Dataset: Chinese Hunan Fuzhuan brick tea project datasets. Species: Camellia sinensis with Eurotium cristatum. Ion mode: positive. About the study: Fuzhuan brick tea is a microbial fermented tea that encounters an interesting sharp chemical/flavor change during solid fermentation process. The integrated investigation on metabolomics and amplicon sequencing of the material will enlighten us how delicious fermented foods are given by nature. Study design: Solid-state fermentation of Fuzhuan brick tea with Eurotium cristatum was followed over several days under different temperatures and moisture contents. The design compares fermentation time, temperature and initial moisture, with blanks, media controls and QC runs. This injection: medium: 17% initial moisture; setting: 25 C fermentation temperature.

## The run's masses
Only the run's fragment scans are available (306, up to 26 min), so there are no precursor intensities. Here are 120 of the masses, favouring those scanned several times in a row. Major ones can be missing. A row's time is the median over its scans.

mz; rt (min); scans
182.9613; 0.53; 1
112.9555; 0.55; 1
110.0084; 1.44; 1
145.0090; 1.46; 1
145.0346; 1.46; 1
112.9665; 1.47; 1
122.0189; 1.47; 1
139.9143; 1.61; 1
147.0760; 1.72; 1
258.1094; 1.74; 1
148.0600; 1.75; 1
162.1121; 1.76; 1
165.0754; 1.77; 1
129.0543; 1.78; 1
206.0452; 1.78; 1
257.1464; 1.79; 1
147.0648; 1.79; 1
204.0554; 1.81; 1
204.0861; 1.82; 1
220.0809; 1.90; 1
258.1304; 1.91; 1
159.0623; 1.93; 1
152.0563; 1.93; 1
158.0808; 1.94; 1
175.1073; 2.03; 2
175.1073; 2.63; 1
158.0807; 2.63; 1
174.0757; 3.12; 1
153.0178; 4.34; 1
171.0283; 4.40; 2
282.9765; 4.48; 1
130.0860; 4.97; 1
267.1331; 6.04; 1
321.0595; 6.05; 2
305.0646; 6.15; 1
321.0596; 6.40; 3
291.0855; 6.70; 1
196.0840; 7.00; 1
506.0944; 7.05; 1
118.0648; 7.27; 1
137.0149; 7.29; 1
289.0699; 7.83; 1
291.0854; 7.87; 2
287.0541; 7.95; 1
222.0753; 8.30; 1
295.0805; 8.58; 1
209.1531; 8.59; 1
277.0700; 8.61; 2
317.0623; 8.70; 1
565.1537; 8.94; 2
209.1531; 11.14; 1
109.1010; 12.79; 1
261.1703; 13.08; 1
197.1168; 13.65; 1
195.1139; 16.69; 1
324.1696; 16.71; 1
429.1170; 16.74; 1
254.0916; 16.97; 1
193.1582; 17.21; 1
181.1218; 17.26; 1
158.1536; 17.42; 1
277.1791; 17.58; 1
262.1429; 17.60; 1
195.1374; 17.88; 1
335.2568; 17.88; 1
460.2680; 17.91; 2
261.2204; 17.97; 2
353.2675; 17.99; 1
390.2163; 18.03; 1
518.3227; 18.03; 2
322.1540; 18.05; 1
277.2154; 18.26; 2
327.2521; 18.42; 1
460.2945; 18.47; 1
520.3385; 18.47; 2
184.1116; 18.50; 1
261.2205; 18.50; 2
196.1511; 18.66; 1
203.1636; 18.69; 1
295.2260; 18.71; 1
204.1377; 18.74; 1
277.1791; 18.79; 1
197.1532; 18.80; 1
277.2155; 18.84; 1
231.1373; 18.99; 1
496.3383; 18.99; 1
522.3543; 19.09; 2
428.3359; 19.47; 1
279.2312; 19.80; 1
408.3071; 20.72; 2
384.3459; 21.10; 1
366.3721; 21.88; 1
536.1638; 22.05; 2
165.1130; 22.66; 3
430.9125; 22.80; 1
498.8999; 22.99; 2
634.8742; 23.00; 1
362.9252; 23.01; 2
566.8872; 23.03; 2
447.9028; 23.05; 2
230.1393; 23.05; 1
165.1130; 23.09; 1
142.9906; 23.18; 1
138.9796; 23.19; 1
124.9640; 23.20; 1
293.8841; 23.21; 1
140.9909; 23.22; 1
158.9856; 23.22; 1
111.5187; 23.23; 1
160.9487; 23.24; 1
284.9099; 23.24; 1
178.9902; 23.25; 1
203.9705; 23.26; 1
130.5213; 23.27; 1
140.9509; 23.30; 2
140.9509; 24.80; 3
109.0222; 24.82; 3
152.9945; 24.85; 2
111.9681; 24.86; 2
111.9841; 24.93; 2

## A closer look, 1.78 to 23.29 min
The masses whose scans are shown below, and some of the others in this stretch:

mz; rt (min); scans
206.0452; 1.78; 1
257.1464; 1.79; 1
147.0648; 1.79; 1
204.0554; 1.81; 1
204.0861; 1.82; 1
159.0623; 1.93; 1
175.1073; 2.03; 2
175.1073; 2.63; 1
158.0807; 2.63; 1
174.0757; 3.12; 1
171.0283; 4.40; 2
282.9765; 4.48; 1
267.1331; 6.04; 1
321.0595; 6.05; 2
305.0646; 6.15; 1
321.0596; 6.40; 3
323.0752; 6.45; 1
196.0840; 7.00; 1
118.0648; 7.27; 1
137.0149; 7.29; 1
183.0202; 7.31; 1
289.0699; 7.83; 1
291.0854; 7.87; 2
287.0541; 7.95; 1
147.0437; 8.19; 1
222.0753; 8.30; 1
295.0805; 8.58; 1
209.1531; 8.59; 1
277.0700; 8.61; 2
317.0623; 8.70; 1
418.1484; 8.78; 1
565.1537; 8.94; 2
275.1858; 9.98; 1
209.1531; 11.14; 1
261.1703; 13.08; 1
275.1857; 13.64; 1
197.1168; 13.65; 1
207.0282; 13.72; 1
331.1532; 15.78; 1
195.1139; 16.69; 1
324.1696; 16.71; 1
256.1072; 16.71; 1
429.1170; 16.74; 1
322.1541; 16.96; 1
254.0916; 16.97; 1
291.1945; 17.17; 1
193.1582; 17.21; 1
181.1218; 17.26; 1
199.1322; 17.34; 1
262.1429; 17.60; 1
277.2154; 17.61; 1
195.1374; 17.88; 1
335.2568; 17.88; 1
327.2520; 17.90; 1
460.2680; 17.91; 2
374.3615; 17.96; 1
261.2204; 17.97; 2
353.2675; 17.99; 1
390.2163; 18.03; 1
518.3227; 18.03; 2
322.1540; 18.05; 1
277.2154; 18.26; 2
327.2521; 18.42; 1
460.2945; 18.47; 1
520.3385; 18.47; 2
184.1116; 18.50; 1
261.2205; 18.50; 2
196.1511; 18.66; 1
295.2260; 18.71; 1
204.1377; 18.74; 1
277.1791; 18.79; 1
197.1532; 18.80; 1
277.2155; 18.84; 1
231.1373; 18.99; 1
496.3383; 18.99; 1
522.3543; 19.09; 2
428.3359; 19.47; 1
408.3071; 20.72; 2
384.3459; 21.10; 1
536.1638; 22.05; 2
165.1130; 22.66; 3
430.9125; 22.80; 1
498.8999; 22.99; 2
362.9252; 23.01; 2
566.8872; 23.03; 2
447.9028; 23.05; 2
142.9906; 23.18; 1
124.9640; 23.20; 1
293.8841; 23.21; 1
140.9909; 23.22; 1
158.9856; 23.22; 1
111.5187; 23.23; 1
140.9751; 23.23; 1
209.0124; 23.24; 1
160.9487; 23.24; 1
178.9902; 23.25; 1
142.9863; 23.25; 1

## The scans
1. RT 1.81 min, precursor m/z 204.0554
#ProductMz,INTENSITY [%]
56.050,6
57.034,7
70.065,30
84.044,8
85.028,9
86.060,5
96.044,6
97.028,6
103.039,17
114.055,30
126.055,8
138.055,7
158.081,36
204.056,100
Fragments with one fitting formula: 158.081 C7H12NO3+, 126.055 C6H8NO2+, 70.065 C4H8N+, 57.034 C3H5O+, 56.050 C3H6N+.

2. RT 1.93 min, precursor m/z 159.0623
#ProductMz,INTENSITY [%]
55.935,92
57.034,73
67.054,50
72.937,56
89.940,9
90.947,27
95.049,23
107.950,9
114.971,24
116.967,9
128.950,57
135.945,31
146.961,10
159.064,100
Unknown.

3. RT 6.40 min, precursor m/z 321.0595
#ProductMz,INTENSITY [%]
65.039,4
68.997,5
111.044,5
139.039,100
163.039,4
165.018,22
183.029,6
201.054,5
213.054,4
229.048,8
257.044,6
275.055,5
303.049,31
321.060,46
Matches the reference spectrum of Dihydromyricetin. Formula C15H12O8, ion [M+H]+, structure O=C1C(O)c2c(O)cc(O)cc2OC1c1cc(O)c(O)c(O)c1. Regioisomers cannot be ruled out by MS2.
Peaks:
  65.039 C5H5+
  68.997 C3HO2+
  139.039 C7H7O3+
  163.039 C9H7O3+
  165.018 C8H5O4+
  183.029 C8H7O5+
  201.054 C12H9O3+
  213.054 C13H9O3+
  257.044 C14H9O5+ (loss of CH2O2 + H2O)
  275.055 C14H11O6+ (loss of CH2O2)
  303.049 C15H11O7+ (loss of H2O)
  321.060 C15H13O8+ precursor

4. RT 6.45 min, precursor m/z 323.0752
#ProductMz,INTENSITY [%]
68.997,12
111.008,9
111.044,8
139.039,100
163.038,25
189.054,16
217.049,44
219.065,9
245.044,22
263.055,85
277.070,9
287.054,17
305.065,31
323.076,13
Ion C15H15O8+, likely [M+H]+ of C15H14O8; structure open. Likely class: Benzopyrans.
Candidates for C15H14O8 [M+H]+, with the chance of each:
  21% O=C(O)CC1OC(=O)C=C1C1Oc2cc(O)cc(O)c2CC1O
  10% O=C(O)CC12OC(=O)CC1OC1Cc3c(O)cc(O)cc3OC12
  4% O=C1C=C(C2Oc3cc(O)cc(O)c3CC2O)CC(C(=O)O)O1
  65% something else
Peaks:
  68.997 C3HO2+
  111.008 C5H3O3+
  111.044 C6H7O2+
  139.039 C7H7O3+
  163.038 C9H7O3+
  189.054 C11H9O3+
  217.049 C12H9O4+
  219.065 C12H11O4+
  245.044 C13H9O5+ (loss of C2H6O3)
  263.055 C13H11O6+ (loss of C2H4O2)
  277.070 C14H13O6+ (loss of CH2O2)
  287.054 C15H11O6+ (loss of 2 H2O)
  305.065 C15H13O7+ (loss of H2O)
  323.076 C15H15O8+ precursor

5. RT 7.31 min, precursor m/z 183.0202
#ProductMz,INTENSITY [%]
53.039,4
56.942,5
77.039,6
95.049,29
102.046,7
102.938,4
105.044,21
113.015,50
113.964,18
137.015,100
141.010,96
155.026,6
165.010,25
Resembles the [M+H-H2O]+ spectrum of Tropic acid (O=C(O)C(CO)c1ccccc1, m/z 149.0597); the precursor differs by +Cl -H. (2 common, 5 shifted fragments) That gives C9H8ClO2+. Likely change: a chlorinated form. The scaffold is a hypothesis.
Peaks:
  77.039 C6H5+
  95.049 C6H7O+ (loss of C3HClO)
  113.015 C6H6Cl+ (loss of C3H2O2)
  137.015 C8H6Cl+ (loss of CH2O2)
  141.010 C7H6ClO+ (loss of C2H2O)
  155.026 C8H8ClO+ (loss of CO)
  165.010 C9H6ClO+ (loss of H2O)

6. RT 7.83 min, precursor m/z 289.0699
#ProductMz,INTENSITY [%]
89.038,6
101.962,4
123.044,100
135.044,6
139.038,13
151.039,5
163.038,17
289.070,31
Ion C15H13O6+, likely [M+H]+ of C15H12O6; structure open.
Candidates, with the chance of each:
  11% O=C1Cc2c(O)cc(O)cc2OC1c1ccc(O)c(O)c1 as [M+H]+
  6% Leucocyanidin, Oc1cc(O)c2c(c1)OC(c1ccc(O)c(O)c1)C(O)C2O as [M+H-H2O]+
  83% something else
Peaks:
  89.038 C7H5+
  123.044 C7H7O2+
  135.044 C8H7O2+
  139.038 C7H7O3+
  151.039 C8H7O3+
  163.038 C9H7O3+
  289.070 C15H13O6+ precursor

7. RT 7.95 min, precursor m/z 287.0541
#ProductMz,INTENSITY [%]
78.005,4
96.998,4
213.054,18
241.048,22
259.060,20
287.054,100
Composition C15H11O6+; not identified further.
Peaks:
  213.054 C13H9O3+ (loss of C2H2O3)
  241.048 C14H9O4+ (loss of CH2O2)
  259.060 C14H11O5+ (loss of CO)
  287.054 C15H11O6+ precursor

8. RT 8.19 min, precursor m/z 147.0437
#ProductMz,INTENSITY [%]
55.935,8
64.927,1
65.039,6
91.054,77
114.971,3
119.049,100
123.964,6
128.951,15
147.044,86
Composition C9H7O2+; not identified further.
Peaks:
  65.039 C5H5+ (loss of C4H2O2)
  91.054 C7H7+ (loss of C2O2)
  119.049 C8H7O+ (loss of CO)
  147.044 C9H7O2+ precursor

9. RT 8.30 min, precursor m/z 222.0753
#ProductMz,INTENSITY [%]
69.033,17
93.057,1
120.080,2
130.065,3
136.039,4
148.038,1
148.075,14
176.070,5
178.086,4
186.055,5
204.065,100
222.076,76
Ion C11H12NO4+, likely [M+H]+ of C11H11NO4; structure open.
Candidates for C11H11NO4 [M+H]+, with the chance of each:
  16% 2-hydroxy-5-(2-methylprop-2-enoylamino)benzoic acid, C=C(C)C(=O)Nc1ccc(O)c(C(=O)O)c1
  5% O=C1CCCNc2cc(C(=O)O)ccc2O1
  4% 5-[[(E)-but-2-enoyl]amino]-2-hydroxybenzoic acid, CC=CC(=O)Nc1ccc(O)c(C(=O)O)c1
  75% something else
Peaks:
  69.033 C4H5O+
  148.075 C9H10NO+ (loss of C2H2O3)
  176.070 C10H10NO2+ (loss of CH2O2)
  186.055 C11H8NO2+ (loss of 2 H2O)
  204.065 C11H10NO3+ (loss of H2O)
  222.076 C11H12NO4+ precursor

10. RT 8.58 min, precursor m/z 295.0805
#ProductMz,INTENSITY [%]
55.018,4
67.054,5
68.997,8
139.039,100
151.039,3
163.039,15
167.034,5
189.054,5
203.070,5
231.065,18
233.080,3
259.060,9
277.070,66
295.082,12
Ion C14H15O7+, likely [M+H]+ of C14H14O7; structure open.
Peaks:
  55.018 C3H3O+
  67.054 C5H7+
  68.997 C3HO2+
  139.039 C7H7O3+
  163.039 C9H7O3+
  167.034 C8H7O4+
  189.054 C11H9O3+
  203.070 C12H11O3+ (loss of C2H4O4)
  231.065 C13H11O4+ (loss of CH2O2 + H2O)
  259.060 C14H11O5+ (loss of 2 H2O)
  277.070 C14H13O6+ (loss of H2O)
  295.082 C14H15O7+ precursor

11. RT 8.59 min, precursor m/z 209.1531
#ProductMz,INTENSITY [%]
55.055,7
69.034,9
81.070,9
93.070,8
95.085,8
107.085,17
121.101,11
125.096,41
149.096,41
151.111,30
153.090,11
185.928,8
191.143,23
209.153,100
Composition C13H21O2+; not identified further.
Candidates for C13H20O2 [M+H]+, with the chance of each:
  19% CC(=O)C=CC12OC1(C)CCCC2(C)C
  3% Theaspirone, CC1=CC(=O)CC(C)(C)C12CCC(C)O2
  78% something else
Peaks:
  55.055 C4H7+
  69.034 C4H5O+
  81.070 C6H9+
  93.070 C7H9+
  95.085 C7H11+
  107.085 C8H11+
  121.101 C9H13+ (loss of C4H8O2)
  125.096 C8H13O+ (loss of C5H8O)
  149.096 C10H13O+ (loss of C3H8O)
  151.111 C10H15O+ (loss of C3H6O)
  153.090 C9H13O2+ (loss of C4H8)
  191.143 C13H19O+ (loss of H2O)
  209.153 C13H21O2+ precursor

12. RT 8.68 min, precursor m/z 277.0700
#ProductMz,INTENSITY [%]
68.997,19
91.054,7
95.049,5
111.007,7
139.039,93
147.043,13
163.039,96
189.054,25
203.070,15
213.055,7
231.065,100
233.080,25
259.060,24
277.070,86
Comes out with scan 10, and the two masses fit one molecule, C14H14O7, as [M+H]+ there and [M+H-H2O]+ here. Going by this scan only: Tentative: teadenol A (C14H12O6, [M+H]+), C=C1C=C(C(=O)O)OC2Cc3c(O)cc(O)cc3OC12, or a close isomer. Class: Benzopyrans.
Peaks:
  139.039 C7H7O3+
  147.043 C9H7O2+
  163.039 C9H7O3+
  189.054 C11H9O3+ (loss of C3H4O3)
  203.070 C12H11O3+ (loss of C2H2O3)
  213.055 C13H9O3+ (loss of CH2O2 + H2O)
  231.065 C13H11O4+ (loss of CH2O2)
  259.060 C14H11O5+ (loss of H2O)
  277.070 C14H13O6+ precursor

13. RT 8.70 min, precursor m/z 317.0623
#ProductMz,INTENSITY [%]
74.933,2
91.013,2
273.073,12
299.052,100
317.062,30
Best ion formula, uncertain: C14H14NaO7+.
Peaks:
  273.073 C13H14NaO5+ (loss of CO2)
  299.052 C14H12NaO6+ (loss of H2O)
  317.062 C14H14NaO7+ precursor

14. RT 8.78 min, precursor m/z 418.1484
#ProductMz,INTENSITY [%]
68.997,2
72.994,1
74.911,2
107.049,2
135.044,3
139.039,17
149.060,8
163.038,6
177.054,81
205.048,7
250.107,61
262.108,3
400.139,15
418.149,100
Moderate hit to N-ethyl-2-pyrrolidinone substituted flavan-3-ols (three hydroxy groups on B-ring), CCN1C(=O)CCC1c1c(O)cc(O)c2c1OC(c1cc(O)c(O)c(O)c1)C(O)C2; C21H23NO8 as [M+H]+. The formula is firmer than the structure. Belongs to Phenylpropanoids and polyketides / Flavonoids.
Peaks:
  135.044 C8H7O2+
  139.039 C7H7O3+
  163.038 C9H7O3+
  177.054 C10H9O3+
  205.048 C11H9O4+
  250.107 C13H16NO4+
  418.149 C21H24NO8+ precursor

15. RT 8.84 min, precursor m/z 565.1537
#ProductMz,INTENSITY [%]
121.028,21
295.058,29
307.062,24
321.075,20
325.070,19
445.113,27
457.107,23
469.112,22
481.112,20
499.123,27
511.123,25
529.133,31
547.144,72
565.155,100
[M+H]+ of Schaftoside (C26H28O14); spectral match. O=c1cc(-c2ccc(O)cc2)oc2c(C3OCC(O)C(O)C3O)c(O)c(C3OC(CO)C(O)C(O)C3O)c(O)c12 A positional isomer or stereoisomer could give the same spectrum. Compound class: Flavonoids.
Peaks:
  121.028 C7H5O2+
  321.075 C19H13O5+
  325.070 C18H13O6+
  445.113 C22H21O10+
  469.112 C24H21O10+
  481.112 C25H21O10+
  499.123 C25H23O11+
  511.123 C26H23O11+ (loss of 3 H2O)
  529.133 C26H25O12+ (loss of 2 H2O)
  547.144 C26H27O13+ (loss of H2O)
  565.155 C26H29O14+ precursor

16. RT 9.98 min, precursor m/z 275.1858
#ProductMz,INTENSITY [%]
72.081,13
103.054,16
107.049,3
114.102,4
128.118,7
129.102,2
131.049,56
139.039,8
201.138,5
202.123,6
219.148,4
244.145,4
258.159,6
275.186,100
Ion C15H23N4O+, likely [M+H]+ of C15H22N4O; structure open. Likely class: Cinnamic acids and derivatives.
Candidates for C15H22N4O [M+H]+, with the chance of each:
  18% CNC(=N)NCCCCNC(=O)C=Cc1ccccc1 (in silico)
  82% something else
Peaks:
  72.081 C4H10N+
  103.054 C8H7+
  107.049 C7H7O+
  114.102 C5H12N3+
  128.118 C6H14N3+
  131.049 C9H7O+
  201.138 C13H17N2+ (loss of C2H6N2O)
  202.123 C13H16NO+ (loss of C2H7N3)
  219.148 C13H19N2O+ (loss of C2H4N2)
  244.145 C14H18N3O+ (loss of CH5N)
  258.159 C15H20N3O+ (loss of NH3)
  275.186 C15H23N4O+ precursor

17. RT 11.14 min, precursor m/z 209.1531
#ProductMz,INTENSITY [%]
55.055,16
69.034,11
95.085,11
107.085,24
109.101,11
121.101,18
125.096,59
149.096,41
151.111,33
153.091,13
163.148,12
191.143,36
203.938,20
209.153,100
Composition C13H21O2+; not identified further.
Peaks:
  55.055 C4H7+
  69.034 C4H5O+
  95.085 C7H11+
  107.085 C8H11+
  109.101 C8H13+
  121.101 C9H13+ (loss of C4H8O2)
  125.096 C8H13O+ (loss of C5H8O)
  149.096 C10H13O+ (loss of C3H8O)
  151.111 C10H15O+ (loss of C3H6O)
  153.091 C9H13O2+ (loss of C4H8)
  163.148 C12H19+ (loss of CH2O2)
  191.143 C13H19O+ (loss of H2O)
  209.153 C13H21O2+ precursor

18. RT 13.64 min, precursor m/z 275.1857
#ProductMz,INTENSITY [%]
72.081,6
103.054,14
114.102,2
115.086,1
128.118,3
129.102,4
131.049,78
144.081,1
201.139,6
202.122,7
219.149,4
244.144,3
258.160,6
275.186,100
Ion C15H23N4O+, likely [M+H]+ of C15H22N4O; structure open. Likely class: Cinnamic acids and derivatives.
Candidates for C15H22N4O [M+H]+, with the chance of each:
  18% CNC(=N)NCCCCNC(=O)C=Cc1ccccc1 (in silico)
  82% something else
Peaks:
  72.081 C4H10N+
  103.054 C8H7+
  129.102 C6H13N2O+
  131.049 C9H7O+
  201.139 C13H17N2+ (loss of C2H6N2O)
  202.122 C13H16NO+ (loss of C2H7N3)
  219.149 C13H19N2O+ (loss of C2H4N2)
  244.144 C14H18N3O+ (loss of CH5N)
  258.160 C15H20N3O+ (loss of NH3)
  275.186 C15H23N4O+ precursor

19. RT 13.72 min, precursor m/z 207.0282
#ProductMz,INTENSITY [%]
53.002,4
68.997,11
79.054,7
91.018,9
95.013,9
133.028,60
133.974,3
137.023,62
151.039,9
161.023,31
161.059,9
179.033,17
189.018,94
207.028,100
Ion C10H7O5+, likely [M+H]+ of C10H6O5; structure open.
Candidates for C10H6O5 [M+H]+, with the chance of each:
  41% 6-hydroxy-4-oxochromene-3-carboxylic acid, O=C(O)c1coc2ccc(O)cc2c1=O
  6% 7-hydroxy-1,6-benzodioxocine-2,5-dione, O=C1C=CC(=O)Oc2c(O)cccc2O1
  53% something else
Peaks:
  53.002 C3HO+
  68.997 C3HO2+
  95.013 C5H3O2+
  133.028 C8H5O2+ (loss of C2H2O3)
  137.023 C7H5O3+ (loss of C3H2O2)
  151.039 C8H7O3+ (loss of C2O2)
  161.023 C9H5O3+ (loss of CH2O2)
  179.033 C9H7O4+ (loss of CO)
  207.028 C10H7O5+ precursor

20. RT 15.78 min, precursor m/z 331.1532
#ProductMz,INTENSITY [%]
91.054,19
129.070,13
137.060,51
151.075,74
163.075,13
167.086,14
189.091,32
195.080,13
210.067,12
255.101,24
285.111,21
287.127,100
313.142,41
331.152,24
Composition C19H23O5+; not identified further.
Peaks:
  91.054 C7H7+
  129.070 C10H9+
  137.060 C8H9O2+
  151.075 C9H11O2+
  163.075 C10H11O2+
  167.086 C13H11+
  189.091 C12H13O2+
  195.080 C14H11O+
  210.067 C14H10O2+•
  255.101 C16H15O3+ (loss of C3H8O2)
  285.111 C17H17O4+ (loss of C2H6O)
  287.127 C17H19O4+ (loss of C2H4O)
  313.142 C19H21O4+ (loss of H2O)
  331.152 C19H23O5+ precursor

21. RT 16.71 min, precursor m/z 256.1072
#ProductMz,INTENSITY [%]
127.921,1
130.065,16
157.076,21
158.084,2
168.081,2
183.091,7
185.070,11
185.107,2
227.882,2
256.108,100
Composition C14H14N3O2+; not identified further.
Peaks:
  130.065 C9H8N+
  157.076 C10H9N2+ (loss of C4H5NO2)
  158.084 C10H10N2+•
  168.081 C12H10N+ (loss of C2H4N2O2)
  183.091 C12H11N2+ (loss of C2H3NO2)
  185.070 C11H9N2O+ (loss of C3H5NO)
  185.107 C12H13N2+ (loss of C2HNO2)
  256.108 C14H14N3O2+ precursor

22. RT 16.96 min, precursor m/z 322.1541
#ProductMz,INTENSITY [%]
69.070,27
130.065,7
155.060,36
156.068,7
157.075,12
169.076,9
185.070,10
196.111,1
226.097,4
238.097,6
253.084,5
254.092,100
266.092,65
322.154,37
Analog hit: neoechinulin A | C=CC(C)(C)c1[nH]c2ccccc2c1C=C1NC(=O)C(C)NC1=O | [M+H]+ | delta -2.0157 | -H2. (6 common, 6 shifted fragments) So [M+H]+ of C19H19N3O2. Reads as two fewer hydrogens (one more ring or double bond). The link is tentative.
Peaks:
  69.070 C5H9+
  130.065 C9H8N+
  155.060 C10H7N2+
  157.075 C10H9N2+
  169.076 C11H9N2+
  185.070 C11H9N2O+
  196.111 C14H14N+
  226.097 C13H12N3O+ (loss of C6H8O)
  238.097 C14H12N3O+ (loss of C5H8O)
  254.092 C14H12N3O2+ (loss of C5H8)
  266.092 C15H12N3O2+ (loss of C4H8)
  322.154 C19H20N3O2+ precursor

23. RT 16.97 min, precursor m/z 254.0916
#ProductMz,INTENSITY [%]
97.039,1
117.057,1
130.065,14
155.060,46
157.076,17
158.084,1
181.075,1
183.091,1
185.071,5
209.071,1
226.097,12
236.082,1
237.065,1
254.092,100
Composition C14H12N3O2+; not identified further.
Peaks:
  130.065 C9H8N+
  155.060 C10H7N2+ (loss of C4H5NO2)
  157.076 C10H9N2+ (loss of C4H3NO2)
  185.071 C11H9N2O+ (loss of C3H3NO)
  226.097 C13H12N3O+ (loss of CO)
  254.092 C14H12N3O2+ precursor

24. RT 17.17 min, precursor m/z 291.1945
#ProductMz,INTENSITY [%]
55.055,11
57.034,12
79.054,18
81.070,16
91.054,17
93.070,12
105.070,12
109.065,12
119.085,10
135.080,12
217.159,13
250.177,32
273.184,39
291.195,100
Composition C18H27O3+; not identified further.
Peaks:
  55.055 C4H7+
  57.034 C3H5O+
  79.054 C6H7+
  81.070 C6H9+
  91.054 C7H7+
  93.070 C7H9+
  105.070 C8H9+
  109.065 C7H9O+
  119.085 C9H11+
  135.080 C9H11O+
  217.159 C15H21O+ (loss of C3H6O2)
  273.184 C18H25O2+ (loss of H2O)
  291.195 C18H27O3+ precursor

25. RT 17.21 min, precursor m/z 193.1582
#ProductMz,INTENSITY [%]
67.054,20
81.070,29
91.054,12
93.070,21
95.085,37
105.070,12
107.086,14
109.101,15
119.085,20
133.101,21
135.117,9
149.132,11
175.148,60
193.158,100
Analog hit: 12-Hydroxy lauric acid | O=C(O)CCCCCCCCCCCO | [M+H-2H2O]+ | delta +12.0000 | +C. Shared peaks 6, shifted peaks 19. Ion formula C13H21O+. Treat the relationship as a lead only.
Peaks:
  67.054 C5H7+
  81.070 C6H9+
  91.054 C7H7+
  93.070 C7H9+
  95.085 C7H11+ (loss of C6H10O)
  105.070 C8H9+ (loss of C5H12O)
  107.086 C8H11+ (loss of C5H10O)
  109.101 C8H13+ (loss of C5H8O)
  119.085 C9H11+ (loss of C4H10O)
  133.101 C10H13+ (loss of C3H8O)
  135.117 C10H15+ (loss of C3H6O)
  149.132 C11H17+ (loss of C2H4O)
  175.148 C13H19+ (loss of H2O)
  193.158 C13H21O+ precursor

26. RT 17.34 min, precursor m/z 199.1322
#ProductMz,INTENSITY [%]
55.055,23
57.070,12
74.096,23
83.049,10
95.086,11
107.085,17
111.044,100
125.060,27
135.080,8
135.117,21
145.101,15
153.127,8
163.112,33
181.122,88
Composition C11H19O3+; not identified further.
Peaks:
  55.055 C4H7+
  57.070 C4H9+
  83.049 C5H7O+
  95.086 C7H11+
  107.085 C8H11+ (loss of C3H8O3)
  111.044 C6H7O2+ (loss of C5H12O)
  125.060 C7H9O2+ (loss of C4H10O)
  135.080 C9H11O+
  135.117 C10H15+ (loss of CH2O2 + H2O)
  145.101 C11H13+ (loss of 3 H2O)
  153.127 C10H17O+ (loss of CH2O2)
  163.112 C11H15O+ (loss of 2 H2O)
  181.122 C11H17O2+ (loss of H2O)

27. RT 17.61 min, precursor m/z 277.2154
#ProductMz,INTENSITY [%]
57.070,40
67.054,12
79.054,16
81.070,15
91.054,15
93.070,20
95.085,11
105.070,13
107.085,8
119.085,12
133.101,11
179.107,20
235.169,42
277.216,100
Composition C18H29O2+; not identified further.
Peaks:
  57.070 C4H9+
  67.054 C5H7+
  79.054 C6H7+
  81.070 C6H9+
  91.054 C7H7+
  93.070 C7H9+
  95.085 C7H11+
  105.070 C8H9+
  107.085 C8H11+
  119.085 C9H11+
  133.101 C10H13+
  179.107 C11H15O2+ (loss of C7H14)
  235.169 C15H23O2+ (loss of C3H6)
  277.216 C18H29O2+ precursor

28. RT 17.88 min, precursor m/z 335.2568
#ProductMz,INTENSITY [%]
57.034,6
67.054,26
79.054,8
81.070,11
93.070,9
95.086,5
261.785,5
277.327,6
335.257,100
Likely the lipid MG 18:3 (C21H36O4, [M+H-H2O]+).
Peaks:
  57.034 C3H5O+
  67.054 C5H7+
  79.054 C6H7+
  81.070 C6H9+
  93.070 C7H9+
  95.086 C7H11+
  335.257 C21H35O3+ precursor

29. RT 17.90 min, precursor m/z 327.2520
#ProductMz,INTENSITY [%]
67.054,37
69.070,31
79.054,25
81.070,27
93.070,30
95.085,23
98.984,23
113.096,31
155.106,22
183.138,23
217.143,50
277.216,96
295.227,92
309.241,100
Composition C19H35O4+; not identified further. Likely class: Fatty Acyls.
Peaks:
  67.054 C5H7+
  69.070 C5H9+
  79.054 C6H7+
  81.070 C6H9+
  93.070 C7H9+
  95.085 C7H11+
  113.096 C7H13O+
  155.106 C9H15O2+
  183.138 C11H19O2+
  217.143 C11H21O4+
  277.216 C18H29O2+
  295.227 C18H31O3+ (loss of CH4O)
  309.241 C19H33O3+ (loss of H2O)

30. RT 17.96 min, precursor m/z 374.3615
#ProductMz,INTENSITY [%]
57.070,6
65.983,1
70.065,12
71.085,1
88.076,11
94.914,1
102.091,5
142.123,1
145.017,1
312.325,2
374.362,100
Best ion formula, uncertain: C22H48NO3+.
Candidates for C22H47NO3 [M+H]+, with the chance of each:
  50% 2-[hexadecyl-[2-(2-hydroxyethoxy)ethyl]amino]ethanol, CCCCCCCCCCCCCCCCN(CCO)CCOCCO
  50% something else
Peaks:
  57.070 C4H9+
  70.065 C4H8N+
  71.085 C5H11+
  88.076 C4H10NO+
  102.091 C5H12NO+
  142.123 C8H16NO+
  312.325 C20H42NO+ (loss of C2H6O2)
  374.362 C22H48NO3+ precursor

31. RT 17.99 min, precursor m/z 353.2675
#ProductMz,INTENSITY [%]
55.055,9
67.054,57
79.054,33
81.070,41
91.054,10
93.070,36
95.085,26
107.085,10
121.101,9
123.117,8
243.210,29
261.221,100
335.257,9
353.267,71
Composition C21H37O4+; not identified further.
Peaks:
  55.055 C4H7+
  67.054 C5H7+
  79.054 C6H7+
  81.070 C6H9+
  91.054 C7H7+
  93.070 C7H9+
  95.085 C7H11+
  107.085 C8H11+
  121.101 C9H13+
  123.117 C9H15+
  243.210 C18H27+
  261.221 C18H29O+ (loss of C3H8O3)
  335.257 C21H35O3+ (loss of H2O)
  353.267 C21H37O4+ precursor

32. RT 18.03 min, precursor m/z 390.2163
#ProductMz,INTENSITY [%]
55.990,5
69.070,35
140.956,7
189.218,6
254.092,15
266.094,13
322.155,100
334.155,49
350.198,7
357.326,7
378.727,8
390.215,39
Ion C24H28N3O2+, likely [M+H]+ of C24H27N3O2; structure open.
Candidates for C24H27N3O2 [M+H]+, with the chance of each:
  10% C=CC(C)(C)c1[nH]c2c(CC=C(C)C)cccc2c1C=c1nc(O)c(=C)[nH]c1=O
  5% C=CC(C)(C)c1[nH]c2ccc(CC=C(C)C)cc2c1C=c1nc(O)c(=C)[nH]c1=O
  85% something else
Peaks:
  69.070 C5H9+
  254.092 C14H12N3O2+
  322.155 C19H20N3O2+ (loss of C5H8)
  334.155 C20H20N3O2+ (loss of C4H8)
  390.215 C24H28N3O2+ precursor

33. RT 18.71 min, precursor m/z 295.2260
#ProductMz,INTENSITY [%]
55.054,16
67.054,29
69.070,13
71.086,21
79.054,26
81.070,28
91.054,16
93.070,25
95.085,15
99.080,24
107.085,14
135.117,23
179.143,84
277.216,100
A weak lead: FA 18:3;O, C18H30O3, [M+H]+.
Peaks:
  55.054 C4H7+
  67.054 C5H7+
  69.070 C5H9+
  71.086 C5H11+
  79.054 C6H7+
  81.070 C6H9+
  91.054 C7H7+
  93.070 C7H9+
  95.085 C7H11+
  99.080 C6H11O+
  107.085 C8H11+
  135.117 C10H15+
  179.143 C12H19O+
  277.216 C18H29O2+ (loss of H2O)

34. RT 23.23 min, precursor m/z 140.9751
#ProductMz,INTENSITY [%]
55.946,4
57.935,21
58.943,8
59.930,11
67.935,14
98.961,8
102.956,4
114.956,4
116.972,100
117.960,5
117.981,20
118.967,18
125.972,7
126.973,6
Likely inorganic or metal-containing ion.

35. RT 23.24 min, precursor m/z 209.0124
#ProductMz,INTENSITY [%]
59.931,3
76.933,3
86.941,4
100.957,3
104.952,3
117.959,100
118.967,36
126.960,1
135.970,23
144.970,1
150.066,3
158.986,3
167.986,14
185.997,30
Likely inorganic or metal-containing ion.

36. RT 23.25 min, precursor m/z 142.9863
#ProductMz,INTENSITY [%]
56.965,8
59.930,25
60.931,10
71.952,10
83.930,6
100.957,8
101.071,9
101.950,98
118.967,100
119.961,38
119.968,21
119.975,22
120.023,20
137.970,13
Likely inorganic or metal-containing ion.

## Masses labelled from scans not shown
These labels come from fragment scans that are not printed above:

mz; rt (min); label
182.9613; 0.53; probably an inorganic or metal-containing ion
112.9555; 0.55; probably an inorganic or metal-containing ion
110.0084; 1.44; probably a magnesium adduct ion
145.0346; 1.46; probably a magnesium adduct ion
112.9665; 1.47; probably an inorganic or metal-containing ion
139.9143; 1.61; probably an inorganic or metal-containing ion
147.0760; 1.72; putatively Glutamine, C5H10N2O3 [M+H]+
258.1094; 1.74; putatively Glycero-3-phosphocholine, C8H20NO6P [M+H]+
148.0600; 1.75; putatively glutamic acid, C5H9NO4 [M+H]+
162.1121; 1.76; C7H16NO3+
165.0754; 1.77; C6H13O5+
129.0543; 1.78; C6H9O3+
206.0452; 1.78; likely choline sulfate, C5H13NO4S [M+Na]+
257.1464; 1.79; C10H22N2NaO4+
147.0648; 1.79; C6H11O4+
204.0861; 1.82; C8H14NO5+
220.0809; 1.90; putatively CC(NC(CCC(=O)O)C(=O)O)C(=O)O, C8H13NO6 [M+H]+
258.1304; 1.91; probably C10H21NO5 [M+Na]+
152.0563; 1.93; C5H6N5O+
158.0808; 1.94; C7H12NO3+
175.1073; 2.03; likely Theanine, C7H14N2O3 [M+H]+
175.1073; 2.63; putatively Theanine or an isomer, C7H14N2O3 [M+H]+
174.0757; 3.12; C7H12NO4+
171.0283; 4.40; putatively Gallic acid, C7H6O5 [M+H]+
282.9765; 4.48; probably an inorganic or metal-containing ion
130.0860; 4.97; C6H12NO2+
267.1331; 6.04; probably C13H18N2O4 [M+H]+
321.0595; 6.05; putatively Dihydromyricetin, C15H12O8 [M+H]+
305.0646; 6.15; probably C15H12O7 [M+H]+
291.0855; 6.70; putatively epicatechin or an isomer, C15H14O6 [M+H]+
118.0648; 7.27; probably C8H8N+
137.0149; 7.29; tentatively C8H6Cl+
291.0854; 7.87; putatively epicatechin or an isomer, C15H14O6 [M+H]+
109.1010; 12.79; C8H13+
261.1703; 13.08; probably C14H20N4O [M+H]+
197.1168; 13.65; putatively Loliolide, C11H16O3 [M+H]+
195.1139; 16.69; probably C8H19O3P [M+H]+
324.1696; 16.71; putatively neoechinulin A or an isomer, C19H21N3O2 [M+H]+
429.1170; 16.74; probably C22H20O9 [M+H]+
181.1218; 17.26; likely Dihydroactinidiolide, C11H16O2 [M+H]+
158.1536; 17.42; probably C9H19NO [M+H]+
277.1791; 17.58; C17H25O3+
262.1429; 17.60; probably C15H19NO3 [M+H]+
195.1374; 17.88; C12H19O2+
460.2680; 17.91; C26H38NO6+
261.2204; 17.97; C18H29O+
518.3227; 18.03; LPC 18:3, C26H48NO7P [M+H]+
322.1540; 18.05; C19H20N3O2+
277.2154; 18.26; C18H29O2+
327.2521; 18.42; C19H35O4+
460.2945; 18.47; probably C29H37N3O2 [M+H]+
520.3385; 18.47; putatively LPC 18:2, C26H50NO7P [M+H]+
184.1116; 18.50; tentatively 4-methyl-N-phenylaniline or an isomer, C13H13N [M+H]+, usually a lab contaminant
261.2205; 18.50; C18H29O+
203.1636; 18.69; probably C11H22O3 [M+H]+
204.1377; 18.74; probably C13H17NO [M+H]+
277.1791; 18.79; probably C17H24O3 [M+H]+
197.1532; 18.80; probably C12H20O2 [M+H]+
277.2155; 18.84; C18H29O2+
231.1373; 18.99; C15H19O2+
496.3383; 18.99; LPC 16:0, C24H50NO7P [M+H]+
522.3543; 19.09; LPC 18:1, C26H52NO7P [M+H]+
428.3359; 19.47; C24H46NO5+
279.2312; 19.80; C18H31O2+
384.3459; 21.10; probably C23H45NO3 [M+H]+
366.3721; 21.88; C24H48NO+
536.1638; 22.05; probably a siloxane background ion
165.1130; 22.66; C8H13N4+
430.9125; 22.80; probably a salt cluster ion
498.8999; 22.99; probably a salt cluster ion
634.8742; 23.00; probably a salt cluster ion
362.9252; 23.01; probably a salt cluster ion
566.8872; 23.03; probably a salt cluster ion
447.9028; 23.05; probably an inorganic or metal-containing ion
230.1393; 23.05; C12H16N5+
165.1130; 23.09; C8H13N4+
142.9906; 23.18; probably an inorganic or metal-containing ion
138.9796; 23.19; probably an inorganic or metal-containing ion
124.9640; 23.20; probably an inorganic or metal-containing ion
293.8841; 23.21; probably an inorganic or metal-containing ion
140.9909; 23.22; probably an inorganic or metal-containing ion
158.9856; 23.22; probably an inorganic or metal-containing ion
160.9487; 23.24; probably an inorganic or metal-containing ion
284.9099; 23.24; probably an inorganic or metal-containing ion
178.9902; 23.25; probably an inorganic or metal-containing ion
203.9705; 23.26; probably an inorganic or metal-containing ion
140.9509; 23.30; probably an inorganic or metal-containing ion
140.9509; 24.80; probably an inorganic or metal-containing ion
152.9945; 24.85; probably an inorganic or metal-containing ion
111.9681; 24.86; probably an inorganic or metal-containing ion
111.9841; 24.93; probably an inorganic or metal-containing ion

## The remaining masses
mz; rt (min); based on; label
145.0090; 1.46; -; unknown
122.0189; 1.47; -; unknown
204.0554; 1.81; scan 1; unknown
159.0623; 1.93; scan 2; unknown
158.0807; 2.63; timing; probably [M+H-NH3]+ of the molecule that gives 175.1073 (putatively Theanine or an isomer)
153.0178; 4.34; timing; probably [M+H-H2O]+ of the molecule that gives 171.0283 (putatively Gallic acid)
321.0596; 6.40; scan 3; putatively Dihydromyricetin, C15H12O8 [M+H]+
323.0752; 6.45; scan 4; probably C15H14O8 [M+H]+
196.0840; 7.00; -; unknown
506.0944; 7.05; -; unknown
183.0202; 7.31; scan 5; C9H8ClO2+
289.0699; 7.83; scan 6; probably C15H12O6 [M+H]+
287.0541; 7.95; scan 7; C15H11O6+
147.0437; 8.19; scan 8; C9H7O2+
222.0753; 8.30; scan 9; probably C11H11NO4 [M+H]+
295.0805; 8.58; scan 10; probably C14H14O7 [M+H]+
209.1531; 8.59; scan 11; C13H21O2+
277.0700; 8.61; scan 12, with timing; tentatively teadenol A or an isomer, C14H12O6 [M+H]+, though it may just be [M+H-H2O]+ of the molecule that gives 295.0805 (C14H14O7)
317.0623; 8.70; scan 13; tentatively C14H14NaO7+
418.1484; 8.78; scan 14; tentatively N-ethyl-2-pyrrolidinone substituted flavan-3-ols (three hydroxy groups on B-ring) or an isomer, C21H23NO8 [M+H]+
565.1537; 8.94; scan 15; putatively Schaftoside, C26H28O14 [M+H]+
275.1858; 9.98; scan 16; probably C15H22N4O [M+H]+
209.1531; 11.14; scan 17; C13H21O2+
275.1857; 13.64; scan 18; probably C15H22N4O [M+H]+
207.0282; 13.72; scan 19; probably C10H6O5 [M+H]+
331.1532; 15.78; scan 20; C19H23O5+
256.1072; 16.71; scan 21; C14H14N3O2+
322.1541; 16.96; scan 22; probably C19H19N3O2 [M+H]+
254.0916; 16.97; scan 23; C14H12N3O2+
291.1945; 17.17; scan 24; C18H27O3+
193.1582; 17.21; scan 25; C13H21O+
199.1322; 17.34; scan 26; C11H19O3+
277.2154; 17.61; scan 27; C18H29O2+
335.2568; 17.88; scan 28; likely MG 18:3, C21H36O4 [M+H-H2O]+
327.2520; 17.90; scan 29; C19H35O4+
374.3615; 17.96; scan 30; tentatively C22H48NO3+
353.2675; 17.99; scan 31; C21H37O4+
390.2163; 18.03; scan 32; probably C24H27N3O2 [M+H]+
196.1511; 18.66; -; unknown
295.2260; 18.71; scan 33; tentatively FA 18:3;O, C18H30O3 [M+H]+
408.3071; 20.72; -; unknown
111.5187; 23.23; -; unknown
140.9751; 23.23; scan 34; probably an inorganic or metal-containing ion
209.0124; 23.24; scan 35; probably an inorganic or metal-containing ion
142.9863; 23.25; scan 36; probably an inorganic or metal-containing ion
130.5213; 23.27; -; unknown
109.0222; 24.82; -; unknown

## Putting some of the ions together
- At 2.63 min, 2 masses probably come from one molecule, putatively Theanine or an isomer (C7H14N2O3): 175.1073 [M+H]+ and 158.0807 [M+H-NH3]+.
- At 4.40 min, 2 masses probably come from one molecule, putatively Gallic acid (C7H6O5): 171.0283 [M+H]+ and 153.0178 [M+H-H2O]+.